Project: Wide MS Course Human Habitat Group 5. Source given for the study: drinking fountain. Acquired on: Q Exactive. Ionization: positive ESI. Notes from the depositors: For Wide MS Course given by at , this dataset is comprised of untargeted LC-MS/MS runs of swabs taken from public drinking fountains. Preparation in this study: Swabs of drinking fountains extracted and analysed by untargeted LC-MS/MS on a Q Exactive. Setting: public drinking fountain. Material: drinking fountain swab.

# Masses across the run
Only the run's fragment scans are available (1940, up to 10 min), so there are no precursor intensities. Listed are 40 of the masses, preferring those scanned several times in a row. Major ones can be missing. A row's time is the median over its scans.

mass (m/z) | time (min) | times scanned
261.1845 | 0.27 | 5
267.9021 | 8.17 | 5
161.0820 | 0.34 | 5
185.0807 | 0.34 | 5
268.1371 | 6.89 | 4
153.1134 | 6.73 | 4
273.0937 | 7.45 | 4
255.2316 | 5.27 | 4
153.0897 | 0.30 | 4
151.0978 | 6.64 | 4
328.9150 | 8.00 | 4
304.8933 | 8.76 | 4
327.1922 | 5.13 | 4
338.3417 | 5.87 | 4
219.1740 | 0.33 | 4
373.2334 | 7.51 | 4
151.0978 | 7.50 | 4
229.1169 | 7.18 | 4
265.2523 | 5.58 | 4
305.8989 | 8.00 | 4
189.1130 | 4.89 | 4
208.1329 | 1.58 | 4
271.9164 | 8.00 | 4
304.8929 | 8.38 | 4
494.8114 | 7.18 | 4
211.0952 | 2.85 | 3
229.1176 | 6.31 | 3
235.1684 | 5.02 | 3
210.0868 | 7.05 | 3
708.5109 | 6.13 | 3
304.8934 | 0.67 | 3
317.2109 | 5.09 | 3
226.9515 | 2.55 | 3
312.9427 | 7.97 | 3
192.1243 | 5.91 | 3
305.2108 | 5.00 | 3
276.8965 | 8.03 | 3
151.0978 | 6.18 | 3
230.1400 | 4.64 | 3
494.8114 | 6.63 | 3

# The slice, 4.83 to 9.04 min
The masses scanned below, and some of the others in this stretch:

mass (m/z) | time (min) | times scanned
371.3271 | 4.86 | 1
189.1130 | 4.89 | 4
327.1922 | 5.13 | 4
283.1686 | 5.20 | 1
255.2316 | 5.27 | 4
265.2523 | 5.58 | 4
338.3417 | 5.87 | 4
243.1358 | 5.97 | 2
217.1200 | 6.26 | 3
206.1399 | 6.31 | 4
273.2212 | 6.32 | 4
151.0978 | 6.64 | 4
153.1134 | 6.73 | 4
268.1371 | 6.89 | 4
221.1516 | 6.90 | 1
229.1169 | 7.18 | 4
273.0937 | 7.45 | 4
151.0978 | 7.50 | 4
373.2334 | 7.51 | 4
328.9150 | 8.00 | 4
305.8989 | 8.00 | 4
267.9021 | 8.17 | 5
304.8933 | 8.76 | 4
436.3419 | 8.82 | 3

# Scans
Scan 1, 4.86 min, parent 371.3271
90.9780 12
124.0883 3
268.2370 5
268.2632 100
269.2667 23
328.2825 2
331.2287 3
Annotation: The ion is C21H43N2O3+.

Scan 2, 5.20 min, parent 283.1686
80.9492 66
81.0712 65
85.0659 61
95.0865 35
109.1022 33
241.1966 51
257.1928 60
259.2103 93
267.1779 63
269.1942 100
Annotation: Not annotated.

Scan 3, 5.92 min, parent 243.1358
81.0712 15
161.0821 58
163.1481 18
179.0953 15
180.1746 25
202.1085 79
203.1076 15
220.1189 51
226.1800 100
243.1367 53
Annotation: The ion is C12H15N6+. Another ion of the same compound would help confirm this. Some main peaks are unassigned, so the spectrum may be mixed.

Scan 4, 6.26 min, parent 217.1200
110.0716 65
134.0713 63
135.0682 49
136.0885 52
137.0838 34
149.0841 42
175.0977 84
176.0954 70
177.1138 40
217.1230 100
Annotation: Small ions: 134.0713 C7H8N3+, 110.0716 C5H8N3+. Commonly read as 110.0716 (histidine immonium), though other structures fit.

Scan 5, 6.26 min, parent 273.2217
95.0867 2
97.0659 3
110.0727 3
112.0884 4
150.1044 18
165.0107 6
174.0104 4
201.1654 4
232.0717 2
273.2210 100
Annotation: Tentative composition C19H29O+. A better scan would help confirm this. (p = 0.75)

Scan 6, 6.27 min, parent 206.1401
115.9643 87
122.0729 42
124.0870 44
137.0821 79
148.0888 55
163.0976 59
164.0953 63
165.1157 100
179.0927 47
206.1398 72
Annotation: Tentative composition C10H16N5+. This spectrum alone may not be enough to confirm it. Some main peaks are unassigned, so the spectrum may be mixed.

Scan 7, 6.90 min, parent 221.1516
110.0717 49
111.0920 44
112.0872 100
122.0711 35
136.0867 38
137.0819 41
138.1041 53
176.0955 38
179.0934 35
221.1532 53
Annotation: Mass differences fit C2H7N to 176.0955. Small ions: 112.0872 C5H10N3+, 110.0717 C5H8N3+. Commonly read as 110.0717 (histidine immonium), though other structures fit.

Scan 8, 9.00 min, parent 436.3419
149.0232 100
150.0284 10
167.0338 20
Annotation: C26H46NO4+; most likely C26H42O4 as [M+NH4]+. No structure assigned. (p = 0.84).
Candidates for C26H42O4 [M+NH4]+, with the chance of each: Dinonyl phthalate, CCCCCCCCCOC(=O)c1ccccc1C(=O)OCCCCCCCCC: 10%; dinonan-2-yl benzene-1,3-dicarboxylate, CCCCCCCC(C)OC(=O)c1cccc(C(=O)OC(C)CCCCCCC)c1: 3%; Di(2,6-dimethyl-4-heptyl) phthalate, CC(C)CC(CC(C)C)OC(=O)c1ccccc1C(=O)OC(CC(C)C)CC(C)C: 3%; something else: 84%

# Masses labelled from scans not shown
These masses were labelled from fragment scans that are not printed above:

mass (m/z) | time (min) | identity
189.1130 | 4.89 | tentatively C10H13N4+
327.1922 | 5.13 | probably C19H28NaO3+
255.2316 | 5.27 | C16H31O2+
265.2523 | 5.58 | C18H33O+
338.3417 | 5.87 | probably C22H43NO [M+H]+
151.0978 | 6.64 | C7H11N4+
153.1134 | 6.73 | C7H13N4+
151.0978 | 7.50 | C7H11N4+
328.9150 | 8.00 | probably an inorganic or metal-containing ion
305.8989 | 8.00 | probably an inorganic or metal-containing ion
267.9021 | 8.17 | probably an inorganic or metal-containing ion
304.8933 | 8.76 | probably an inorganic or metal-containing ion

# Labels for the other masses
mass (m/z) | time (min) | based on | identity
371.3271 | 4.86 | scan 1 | probably C21H43N2O3+
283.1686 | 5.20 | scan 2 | unassigned
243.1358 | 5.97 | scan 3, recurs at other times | probably C12H15N6+ (the spectrum may be mixed) (perhaps background, or a peak's tail)
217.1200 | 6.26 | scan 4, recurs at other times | unassigned (perhaps background, or a peak's tail)
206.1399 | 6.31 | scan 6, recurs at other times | tentatively C10H16N5+ (the spectrum may be mixed) (perhaps background, or a peak's tail)
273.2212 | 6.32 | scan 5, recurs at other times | tentatively C19H29O+ (perhaps background, or a peak's tail)
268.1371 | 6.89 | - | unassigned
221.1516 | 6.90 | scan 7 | unassigned
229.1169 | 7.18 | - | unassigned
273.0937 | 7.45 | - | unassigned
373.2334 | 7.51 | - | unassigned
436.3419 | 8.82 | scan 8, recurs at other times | probably C26H42O4 [M+NH4]+ (perhaps background, or a peak's tail)